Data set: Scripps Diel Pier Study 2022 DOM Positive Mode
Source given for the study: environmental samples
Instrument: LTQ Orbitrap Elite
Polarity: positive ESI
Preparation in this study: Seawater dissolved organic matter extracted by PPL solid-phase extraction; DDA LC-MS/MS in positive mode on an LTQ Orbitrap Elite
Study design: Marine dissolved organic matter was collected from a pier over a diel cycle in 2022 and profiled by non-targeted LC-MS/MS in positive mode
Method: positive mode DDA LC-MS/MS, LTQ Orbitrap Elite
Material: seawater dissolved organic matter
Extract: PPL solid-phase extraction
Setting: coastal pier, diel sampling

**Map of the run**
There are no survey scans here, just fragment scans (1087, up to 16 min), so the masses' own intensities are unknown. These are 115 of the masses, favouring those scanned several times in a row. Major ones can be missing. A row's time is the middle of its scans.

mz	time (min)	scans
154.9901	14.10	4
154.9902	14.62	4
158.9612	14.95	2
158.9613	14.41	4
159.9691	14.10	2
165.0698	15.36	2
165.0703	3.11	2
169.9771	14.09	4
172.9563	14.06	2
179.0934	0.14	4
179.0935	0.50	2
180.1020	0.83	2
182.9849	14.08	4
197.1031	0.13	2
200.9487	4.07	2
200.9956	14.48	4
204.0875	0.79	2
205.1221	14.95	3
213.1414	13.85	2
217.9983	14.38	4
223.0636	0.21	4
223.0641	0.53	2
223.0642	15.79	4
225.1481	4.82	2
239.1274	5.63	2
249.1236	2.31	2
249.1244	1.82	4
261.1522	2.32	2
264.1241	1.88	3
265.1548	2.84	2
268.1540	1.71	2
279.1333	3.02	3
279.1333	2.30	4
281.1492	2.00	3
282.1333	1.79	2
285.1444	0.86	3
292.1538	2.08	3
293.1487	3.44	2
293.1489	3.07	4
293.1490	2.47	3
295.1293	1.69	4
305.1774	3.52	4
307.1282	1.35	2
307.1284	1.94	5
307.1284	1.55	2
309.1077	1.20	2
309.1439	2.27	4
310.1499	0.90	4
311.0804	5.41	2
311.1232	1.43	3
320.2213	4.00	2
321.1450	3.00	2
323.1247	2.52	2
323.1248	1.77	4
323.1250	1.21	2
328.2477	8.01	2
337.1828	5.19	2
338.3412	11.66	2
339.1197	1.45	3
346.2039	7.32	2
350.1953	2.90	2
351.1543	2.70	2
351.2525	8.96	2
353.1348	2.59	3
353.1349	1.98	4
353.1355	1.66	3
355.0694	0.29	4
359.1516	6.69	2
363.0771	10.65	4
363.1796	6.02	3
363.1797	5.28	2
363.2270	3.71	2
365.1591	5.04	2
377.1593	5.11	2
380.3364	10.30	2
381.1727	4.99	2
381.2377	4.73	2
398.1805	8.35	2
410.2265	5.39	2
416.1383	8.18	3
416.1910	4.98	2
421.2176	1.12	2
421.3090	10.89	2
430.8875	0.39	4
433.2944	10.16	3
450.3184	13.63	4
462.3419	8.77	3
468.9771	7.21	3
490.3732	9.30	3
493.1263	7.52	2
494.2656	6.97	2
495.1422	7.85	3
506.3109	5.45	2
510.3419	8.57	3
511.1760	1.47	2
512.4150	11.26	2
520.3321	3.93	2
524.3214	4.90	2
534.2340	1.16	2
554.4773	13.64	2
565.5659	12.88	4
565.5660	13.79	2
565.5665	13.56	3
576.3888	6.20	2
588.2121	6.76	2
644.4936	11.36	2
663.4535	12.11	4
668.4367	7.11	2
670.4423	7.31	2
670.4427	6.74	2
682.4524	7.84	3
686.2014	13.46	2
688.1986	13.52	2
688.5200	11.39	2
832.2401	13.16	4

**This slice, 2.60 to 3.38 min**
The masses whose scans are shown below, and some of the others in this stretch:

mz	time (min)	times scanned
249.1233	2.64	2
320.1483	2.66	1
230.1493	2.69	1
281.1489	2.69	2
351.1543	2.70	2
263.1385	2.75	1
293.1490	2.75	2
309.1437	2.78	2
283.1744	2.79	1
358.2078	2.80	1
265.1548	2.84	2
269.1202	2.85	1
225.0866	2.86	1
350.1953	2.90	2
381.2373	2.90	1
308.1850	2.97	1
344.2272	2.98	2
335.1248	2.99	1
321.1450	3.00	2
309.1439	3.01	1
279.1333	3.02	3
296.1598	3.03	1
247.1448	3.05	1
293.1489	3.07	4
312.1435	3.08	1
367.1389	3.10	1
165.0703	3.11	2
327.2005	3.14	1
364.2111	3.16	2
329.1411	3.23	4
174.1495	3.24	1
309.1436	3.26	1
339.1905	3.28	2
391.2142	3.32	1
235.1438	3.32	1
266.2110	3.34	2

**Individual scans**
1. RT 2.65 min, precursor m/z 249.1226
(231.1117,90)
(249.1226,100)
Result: The ion is C13H17N2O3+. (p = 1.00).
Assigned peaks: m/z 231.1117 C13H15N2O2+ loss of H2O; m/z 249.1226 C13H17N2O3+ precursor

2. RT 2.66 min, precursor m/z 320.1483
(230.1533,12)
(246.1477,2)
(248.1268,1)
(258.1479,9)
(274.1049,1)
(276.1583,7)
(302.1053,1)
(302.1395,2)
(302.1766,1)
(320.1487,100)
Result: The ion is C17H22NO5+. (p = 0.98).
Assigned peaks: m/z 230.1533 C15H20NO+ loss of C2H2O4; m/z 246.1477 C15H20NO2+ loss of C2H2O3; m/z 248.1268 C14H18NO3+ loss of C3H4O2; m/z 258.1479 C16H20NO2+ loss of CH2O3; m/z 276.1583 C16H22NO3+ loss of CO2; m/z 320.1487 C17H22NO5+ precursor

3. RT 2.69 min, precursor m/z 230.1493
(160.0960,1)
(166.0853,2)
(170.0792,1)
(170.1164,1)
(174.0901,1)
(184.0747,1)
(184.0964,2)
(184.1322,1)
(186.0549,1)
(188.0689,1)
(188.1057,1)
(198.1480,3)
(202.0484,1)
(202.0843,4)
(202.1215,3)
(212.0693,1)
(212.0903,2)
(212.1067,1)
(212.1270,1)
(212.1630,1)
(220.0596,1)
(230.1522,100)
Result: By mass alone: 170.1164 C9H16NO2+, 160.0960 C7H14NO3+. No confident formula. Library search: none.

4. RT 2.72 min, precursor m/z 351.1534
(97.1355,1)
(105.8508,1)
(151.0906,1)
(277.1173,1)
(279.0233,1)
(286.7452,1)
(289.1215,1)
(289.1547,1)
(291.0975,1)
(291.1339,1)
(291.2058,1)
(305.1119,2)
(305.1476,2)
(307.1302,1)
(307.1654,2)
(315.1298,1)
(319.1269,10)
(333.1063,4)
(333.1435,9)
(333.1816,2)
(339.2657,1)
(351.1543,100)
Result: Best ion formula, uncertain: C17H23N2O6+. (p = 0.75).
Assigned peaks: m/z 277.1173 C14H17N2O4+ loss of C3H6O2; m/z 305.1119 C15H17N2O5+ loss of C2H6O; m/z 305.1476 C16H21N2O4+ loss of CH2O2; m/z 319.1269 C16H19N2O5+ loss of CH4O; m/z 333.1435 C17H21N2O5+ loss of H2O; m/z 351.1543 C17H23N2O6+ precursor

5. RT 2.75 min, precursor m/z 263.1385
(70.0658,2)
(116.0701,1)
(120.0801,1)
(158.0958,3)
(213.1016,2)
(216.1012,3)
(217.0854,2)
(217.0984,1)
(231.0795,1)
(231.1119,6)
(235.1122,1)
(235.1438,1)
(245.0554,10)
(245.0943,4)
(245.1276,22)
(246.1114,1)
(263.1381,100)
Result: The ion is C14H19N2O3+. (p = 0.96).
Assigned peaks: m/z 116.0701 C5H10NO2+ loss of C9H9NO; m/z 120.0801 C8H10N+ loss of C6H9NO3; m/z 158.0958 C11H12N+ loss of C3H7NO3; m/z 213.1016 C13H13N2O+; m/z 216.1012 C13H14NO2+ loss of CH5NO; m/z 217.0854 C13H13O3+ loss of CH6N2; m/z 231.1119 C13H15N2O2+ loss of CH4O; m/z 235.1438 C13H19N2O2+ loss of CO; m/z 245.1276 C14H17N2O2+ loss of H2O; m/z 246.1114 C14H16NO3+ loss of NH3; m/z 263.1381 C14H19N2O3+ precursor

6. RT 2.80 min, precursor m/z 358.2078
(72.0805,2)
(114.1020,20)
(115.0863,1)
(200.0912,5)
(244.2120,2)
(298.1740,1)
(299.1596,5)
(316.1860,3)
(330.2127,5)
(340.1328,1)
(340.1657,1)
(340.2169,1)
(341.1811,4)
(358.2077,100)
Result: [M+H]+, C15H27N5O5, CC(C)CC(NC(=O)C1OC1C(=O)O)C(=O)NCCCCN=C(N)N, 3-[[(2S)-1-(4-carbamimidamidobutylamino)-4-methyl-1-oxopentan-2-yl]carbamoyl]oxirane-2-carboxylic acid [level 2] No standard was run, so an isomer is possible.
Assigned peaks: m/z 72.0805 C4H10N+; m/z 114.1020 C5H12N3+; m/z 115.0863 C5H11N2O+; m/z 200.0912 C9H14NO4+ loss of C6H14N4O; m/z 244.2120 C11H26N5O+ loss of C4H2O4; m/z 298.1740 C14H24N3O4+ loss of CH4N2O; m/z 299.1596 C14H23N2O5+ loss of CH5N3; m/z 316.1860 C14H26N3O5+ loss of CH2N2; m/z 330.2127 C14H28N5O4+ loss of CO; m/z 341.1811 C15H25N4O5+ loss of NH3; m/z 358.2077 C15H28N5O5+ precursor

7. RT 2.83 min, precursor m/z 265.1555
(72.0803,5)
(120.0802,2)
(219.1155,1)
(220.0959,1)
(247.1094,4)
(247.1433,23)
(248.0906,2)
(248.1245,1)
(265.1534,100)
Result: The ion is C14H21N2O3+. (p = 1.00).
Assigned peaks: m/z 72.0803 C4H10N+ loss of C10H11NO3; m/z 120.0802 C8H10N+ loss of C6H11NO3; m/z 220.0959 C12H14NO3+ loss of C2H7N; m/z 247.1433 C14H19N2O2+ loss of H2O; m/z 265.1534 C14H21N2O3+ precursor
Structure candidates for C14H20N2O3 [M+H]+, most likely first: CC(C)C(NC(=O)CNCc1ccccc1)C(=O)O (5%); Phenylalanylvaline, CC(C)C(NC(=O)C(N)Cc1ccccc1)C(=O)O (4%); Valylphenylalanine, CC(C)C(N)C(=O)NC(Cc1ccccc1)C(=O)O (4%); none of these (87%)

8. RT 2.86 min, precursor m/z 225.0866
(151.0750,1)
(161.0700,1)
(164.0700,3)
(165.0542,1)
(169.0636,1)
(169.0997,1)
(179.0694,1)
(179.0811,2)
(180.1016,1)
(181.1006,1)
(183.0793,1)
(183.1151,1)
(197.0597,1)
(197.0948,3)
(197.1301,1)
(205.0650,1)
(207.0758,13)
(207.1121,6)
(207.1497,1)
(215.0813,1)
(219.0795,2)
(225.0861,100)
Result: Best ion formula, uncertain: C10H13N2O4+. A better scan would help confirm this. (p = 0.87).
Assigned peaks: m/z 151.0750 C9H11O2+ loss of CH2N2O2; m/z 161.0700 C9H9N2O+ loss of CH2O2 + H2O; m/z 164.0700 C9H10NO2+ loss of CH3NO2; m/z 165.0542 C9H9O3+ loss of CH4N2O; m/z 179.0811 C9H11N2O2+ loss of CH2O2; m/z 207.0758 C10H11N2O3+ loss of H2O; m/z 225.0861 C10H13N2O4+ precursor

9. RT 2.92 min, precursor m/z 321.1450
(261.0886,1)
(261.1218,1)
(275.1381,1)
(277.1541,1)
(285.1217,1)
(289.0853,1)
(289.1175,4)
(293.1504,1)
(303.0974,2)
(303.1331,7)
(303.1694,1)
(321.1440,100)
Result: The ion is C16H21N2O5+. (p = 1.00).
Assigned peaks: m/z 261.1218 C14H17N2O3+ loss of C2H4O2; m/z 275.1381 C15H19N2O3+ loss of CH2O2; m/z 277.1541 C15H21N2O3+ loss of CO2; m/z 285.1217 C16H17N2O3+ loss of 2 H2O; m/z 289.1175 C15H17N2O4+ loss of CH4O; m/z 303.1331 C16H19N2O4+ loss of H2O; m/z 321.1440 C16H21N2O5+ precursor

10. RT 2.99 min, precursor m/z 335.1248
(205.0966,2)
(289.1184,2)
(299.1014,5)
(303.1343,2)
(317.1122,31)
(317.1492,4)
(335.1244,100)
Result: Best ion formula, uncertain: C19H20NaO4+. May be an in-source fragment. (p = 0.73).
Assigned peaks: m/z 289.1184 C18H18NaO2+ loss of CH2O2; m/z 317.1122 C19H18NaO3+ loss of H2O; m/z 335.1244 C19H20NaO4+ precursor

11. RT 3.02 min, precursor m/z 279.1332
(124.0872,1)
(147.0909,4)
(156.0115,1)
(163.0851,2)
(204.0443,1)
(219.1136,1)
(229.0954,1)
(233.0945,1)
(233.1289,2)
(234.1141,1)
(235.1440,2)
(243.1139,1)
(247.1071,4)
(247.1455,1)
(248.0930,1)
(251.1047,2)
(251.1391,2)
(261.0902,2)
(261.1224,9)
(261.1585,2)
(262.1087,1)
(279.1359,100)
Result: Precursor loses H2O to 261.1224, CH4O to 247.1071, C5H8O4 to 147.0909. Ranked ion formulas (unconfirmed): C14H19N2O4+, score 0.93. If right, neutral C14H18N2O4, [M+H]+. Under C14H19N2O4+: assigned ions: 261.1224 C14H17N2O3+, 247.1071 C13H15N2O3+, 235.1440 C13H19N2O2+, 229.0954 C13H13N2O2+, 163.0851 C9H11N2O+, 147.0909 C9H11N2+. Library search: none.

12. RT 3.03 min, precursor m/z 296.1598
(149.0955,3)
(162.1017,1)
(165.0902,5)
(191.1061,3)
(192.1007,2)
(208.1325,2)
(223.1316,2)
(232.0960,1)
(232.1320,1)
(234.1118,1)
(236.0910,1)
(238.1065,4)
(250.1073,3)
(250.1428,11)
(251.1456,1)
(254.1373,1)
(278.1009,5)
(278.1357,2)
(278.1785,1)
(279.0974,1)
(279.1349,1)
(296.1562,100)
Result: By mass alone: 162.1017 C9H12N3+, 149.0955 C10H13O+. No confident formula. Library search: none.

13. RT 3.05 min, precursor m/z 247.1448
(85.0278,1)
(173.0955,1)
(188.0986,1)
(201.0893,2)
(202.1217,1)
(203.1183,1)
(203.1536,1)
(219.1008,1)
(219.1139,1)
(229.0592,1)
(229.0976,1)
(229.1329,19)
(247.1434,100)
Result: The ion is C14H19N2O2+. (p = 0.99).
Assigned peaks: m/z 85.0278 C4H5O2+ loss of C10H14N2; m/z 173.0955 C12H13O+ loss of C2H6N2O; m/z 201.0893 C13H13O2+ loss of CH6N2; m/z 202.1217 C13H16NO+ loss of CH3NO; m/z 203.1536 C13H19N2+ loss of CO2; m/z 229.1329 C14H17N2O+ loss of H2O; m/z 247.1434 C14H19N2O2+ precursor

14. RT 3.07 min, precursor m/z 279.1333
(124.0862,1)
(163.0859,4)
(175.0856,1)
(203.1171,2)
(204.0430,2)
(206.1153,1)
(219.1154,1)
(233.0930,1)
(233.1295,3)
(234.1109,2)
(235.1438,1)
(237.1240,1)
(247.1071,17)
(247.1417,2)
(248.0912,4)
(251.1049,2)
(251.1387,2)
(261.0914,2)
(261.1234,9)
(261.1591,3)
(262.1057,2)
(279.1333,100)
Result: The ion is C14H19N2O4+. (p = 0.99).
Assigned peaks: m/z 163.0859 C9H11N2O+ loss of C5H8O3; m/z 175.0856 C10H11N2O+ loss of C4H8O3; m/z 203.1171 C12H15N2O+ loss of C2H4O3; m/z 234.1109 C13H16NO3+ loss of CH3NO; m/z 235.1438 C13H19N2O2+ loss of CO2; m/z 247.1071 C13H15N2O3+ loss of CH4O; m/z 248.0912 C13H14NO4+ loss of CH5N; m/z 251.1387 C13H19N2O3+ loss of CO; m/z 262.1057 C14H16NO4+ loss of NH3; m/z 279.1333 C14H19N2O4+ precursor

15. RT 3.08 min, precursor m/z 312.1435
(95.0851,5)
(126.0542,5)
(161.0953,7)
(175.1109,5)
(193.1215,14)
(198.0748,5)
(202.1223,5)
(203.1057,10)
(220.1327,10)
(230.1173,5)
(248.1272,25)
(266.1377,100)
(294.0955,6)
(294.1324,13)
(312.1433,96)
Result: [M+H]+, C15H21NO6, CC(=CC=CC(C)C(=O)O)C1CNC(C(=O)O)C1CC(=O)O, 3-Pyrrolidineacetic acid, 2-carboxy-4-[(1Z,3E,5R)-5-carboxy-1-methyl-1,3-hexadien-1-yl]-, (2S,3S,4S)- [level 2] Isomers are not excluded.
Assigned peaks: m/z 95.0851 C7H11+; m/z 126.0542 C6H8NO2+ loss of C9H14O4; m/z 161.0953 C11H13O+ loss of C4H9NO5; m/z 175.1109 C12H15O+ loss of C3H7NO5; m/z 193.1215 C12H17O2+ loss of C3H5NO4; m/z 198.0748 C9H12NO4+ loss of C6H10O2; m/z 202.1223 C13H16NO+ loss of C2H6O5; m/z 203.1057 C13H15O2+ loss of C2H7NO4; m/z 220.1327 C13H18NO2+ loss of C2H4O4; m/z 230.1173 C14H16NO2+; m/z 248.1272 C14H18NO3+ loss of CH2O2 + H2O; m/z 266.1377 C14H20NO4+ loss of CH2O2; m/z 294.1324 C15H20NO5+ loss of H2O; m/z 312.1433 C15H22NO6+ precursor

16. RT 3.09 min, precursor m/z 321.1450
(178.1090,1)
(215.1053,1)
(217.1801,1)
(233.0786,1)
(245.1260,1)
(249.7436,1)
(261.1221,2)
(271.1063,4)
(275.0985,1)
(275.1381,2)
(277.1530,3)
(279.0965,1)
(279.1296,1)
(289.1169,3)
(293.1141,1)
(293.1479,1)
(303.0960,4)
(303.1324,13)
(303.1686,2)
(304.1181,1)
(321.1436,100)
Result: The ion is C16H21N2O5+. (p = 1.00).
Assigned peaks: m/z 215.1053 C14H15O2+ loss of C2H6N2O3; m/z 261.1221 C14H17N2O3+ loss of C2H4O2; m/z 271.1063 C15H15N2O3+; m/z 275.1381 C15H19N2O3+ loss of CH2O2; m/z 277.1530 C15H21N2O3+ loss of CO2; m/z 279.0965 C13H15N2O5+ loss of C3H6; m/z 289.1169 C15H17N2O4+ loss of CH4O; m/z 293.1479 C15H21N2O4+ loss of CO; m/z 303.1324 C16H19N2O4+ loss of H2O; m/z 321.1436 C16H21N2O5+ precursor

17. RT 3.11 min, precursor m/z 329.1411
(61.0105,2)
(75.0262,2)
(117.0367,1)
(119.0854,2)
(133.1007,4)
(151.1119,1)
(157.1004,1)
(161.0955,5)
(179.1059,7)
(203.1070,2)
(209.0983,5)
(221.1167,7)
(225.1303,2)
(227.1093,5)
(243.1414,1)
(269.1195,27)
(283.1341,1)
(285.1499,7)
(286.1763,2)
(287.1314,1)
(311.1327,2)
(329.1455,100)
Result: Precursor loses CO2 to 285.1499, C2H4O2 to 269.1195. Ranked ion formulas (unconfirmed): C16H25O5S+, score 0.51. If right, neutral C16H24O5S, [M+H]+. Under C16H25O5S+: assigned ions: 285.1499 C15H25O3S+, 283.1341 C15H23O3S+, 269.1195 C14H21O3S+, 227.1093 C12H19O2S+, 225.1303 C13H21OS+, 221.1167 C13H17O3+, 209.0983 C12H17OS+, 179.1059 C11H15O2+, 161.0955 C11H13O+, 157.1004 C12H13+, 151.1119 C10H15O+, 133.1007 C10H13+, 119.0854 C9H11+, 117.0367 C5H9OS+, 75.0262 C3H7S+, 61.0105 C2H5S+. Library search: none.

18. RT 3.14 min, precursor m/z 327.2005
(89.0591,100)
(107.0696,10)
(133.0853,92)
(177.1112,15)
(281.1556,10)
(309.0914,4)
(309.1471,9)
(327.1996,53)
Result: [M+H]+ of C14H30O8, probably heptaethylene glycol, OCCOCCOCCOCCOCCOCCOCCO. (p = 0.85).
Assigned peaks: m/z 89.0591 C4H9O2+ (piece *CCOCCO); m/z 107.0696 C4H11O3+ (piece *OCCOCCO); m/z 133.0853 C6H13O3+ (piece *CCOCCOCCO); m/z 177.1112 C8H17O4+ (piece *CCOCCOCCOCCO); m/z 327.1996 C14H31O8+ precursor
Structure candidates for C14H30O8 [M+H]+, most likely first: heptaethylene glycol, OCCOCCOCCOCCOCCOCCOCCO (85%); none of these (15%)

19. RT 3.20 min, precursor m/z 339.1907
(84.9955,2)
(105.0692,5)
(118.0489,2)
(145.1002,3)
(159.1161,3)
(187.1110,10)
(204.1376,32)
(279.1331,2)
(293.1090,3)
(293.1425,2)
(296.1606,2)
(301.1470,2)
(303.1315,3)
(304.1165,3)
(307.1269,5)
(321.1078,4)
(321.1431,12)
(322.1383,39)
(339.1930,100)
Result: By mass alone: 159.1161 C12H15+, 145.1002 C11H13+, 118.0489 C4H8NO3+, 105.0692 C8H9+. No confident formula. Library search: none.

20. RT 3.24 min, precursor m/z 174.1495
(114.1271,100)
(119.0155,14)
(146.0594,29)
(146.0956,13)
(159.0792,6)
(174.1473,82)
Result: Precursor loses C2H4O2 to 114.1271. By mass alone: 114.1271 C7H16N+. No confident formula. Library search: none.

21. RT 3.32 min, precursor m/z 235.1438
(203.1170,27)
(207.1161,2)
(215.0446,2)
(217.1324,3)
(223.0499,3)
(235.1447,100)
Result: The ion is C13H19N2O2+. (p = 0.99).
Assigned peaks: m/z 203.1170 C12H15N2O+ loss of CH4O; m/z 217.1324 C13H17N2O+ loss of H2O; m/z 235.1447 C13H19N2O2+ precursor

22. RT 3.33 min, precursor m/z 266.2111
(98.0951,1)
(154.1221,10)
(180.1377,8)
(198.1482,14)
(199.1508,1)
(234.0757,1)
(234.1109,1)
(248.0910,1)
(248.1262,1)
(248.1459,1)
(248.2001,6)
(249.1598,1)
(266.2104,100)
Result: The ion is C16H28NO2+. (p = 0.99).
Assigned peaks: m/z 98.0951 C6H12N+ loss of C10H16O2; m/z 154.1221 C9H16NO+ loss of C7H12O; m/z 180.1377 C11H18NO+ loss of C5H10O; m/z 198.1482 C11H20NO2+ loss of C5H8; m/z 248.2001 C16H26NO+ loss of H2O; m/z 266.2104 C16H28NO2+ precursor

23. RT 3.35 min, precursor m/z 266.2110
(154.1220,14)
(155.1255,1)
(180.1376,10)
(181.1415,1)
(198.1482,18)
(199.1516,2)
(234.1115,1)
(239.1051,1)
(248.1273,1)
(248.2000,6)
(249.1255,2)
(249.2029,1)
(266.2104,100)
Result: The ion is C16H28NO2+. (p = 0.95).
Assigned peaks: m/z 154.1220 C9H16NO+ loss of C7H12O; m/z 180.1376 C11H18NO+ loss of C5H10O; m/z 198.1482 C11H20NO2+ loss of C5H8; m/z 248.2000 C16H26NO+ loss of H2O; m/z 266.2104 C16H28NO2+ precursor

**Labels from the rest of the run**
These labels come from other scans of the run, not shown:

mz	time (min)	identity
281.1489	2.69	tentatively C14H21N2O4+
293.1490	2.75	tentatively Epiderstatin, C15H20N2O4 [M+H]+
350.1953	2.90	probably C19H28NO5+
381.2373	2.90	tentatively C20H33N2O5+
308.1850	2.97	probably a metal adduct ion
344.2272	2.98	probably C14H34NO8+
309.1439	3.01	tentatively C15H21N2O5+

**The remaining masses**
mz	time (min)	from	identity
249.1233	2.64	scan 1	C13H17N2O3+
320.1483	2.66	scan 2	C17H22NO5+
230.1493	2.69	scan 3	unknown
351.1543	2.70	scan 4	tentatively C17H23N2O6+
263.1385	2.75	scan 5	C14H19N2O3+
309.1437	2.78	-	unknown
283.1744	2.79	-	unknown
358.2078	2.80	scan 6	putatively 3-[[(2S)-1-(4-carbamimidamidobutylamino)-4-methyl-1-oxopentan-2-yl]carbamoyl]oxirane-2-carboxylic acid or an isomer, C15H27N5O5 [M+H]+, usually a lab contaminant
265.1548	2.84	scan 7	C14H21N2O3+
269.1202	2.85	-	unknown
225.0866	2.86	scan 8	tentatively C10H13N2O4+
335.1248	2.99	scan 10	tentatively C19H20NaO4+
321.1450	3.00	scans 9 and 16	C16H21N2O5+
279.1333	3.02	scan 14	C14H19N2O4+
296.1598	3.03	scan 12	unknown
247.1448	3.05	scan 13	C14H19N2O2+
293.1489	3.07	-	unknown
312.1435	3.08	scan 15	putatively 3-Pyrrolidineacetic acid, 2-carboxy-4-[(1Z,3E,5R)-5-carboxy-1-methyl-1,3-hexadien-1-yl]-, (2S,3S,4S)-, C15H21NO6 [M+H]+
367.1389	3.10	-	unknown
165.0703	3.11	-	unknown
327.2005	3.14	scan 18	likely heptaethylene glycol, C14H30O8 [M+H]+, usually a lab contaminant
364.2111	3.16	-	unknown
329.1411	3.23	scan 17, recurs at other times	unknown (perhaps background, or a peak's tail)
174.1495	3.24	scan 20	unknown
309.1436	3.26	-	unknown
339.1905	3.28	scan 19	unknown
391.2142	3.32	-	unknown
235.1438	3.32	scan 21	C13H19N2O2+
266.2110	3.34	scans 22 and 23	C16H28NO2+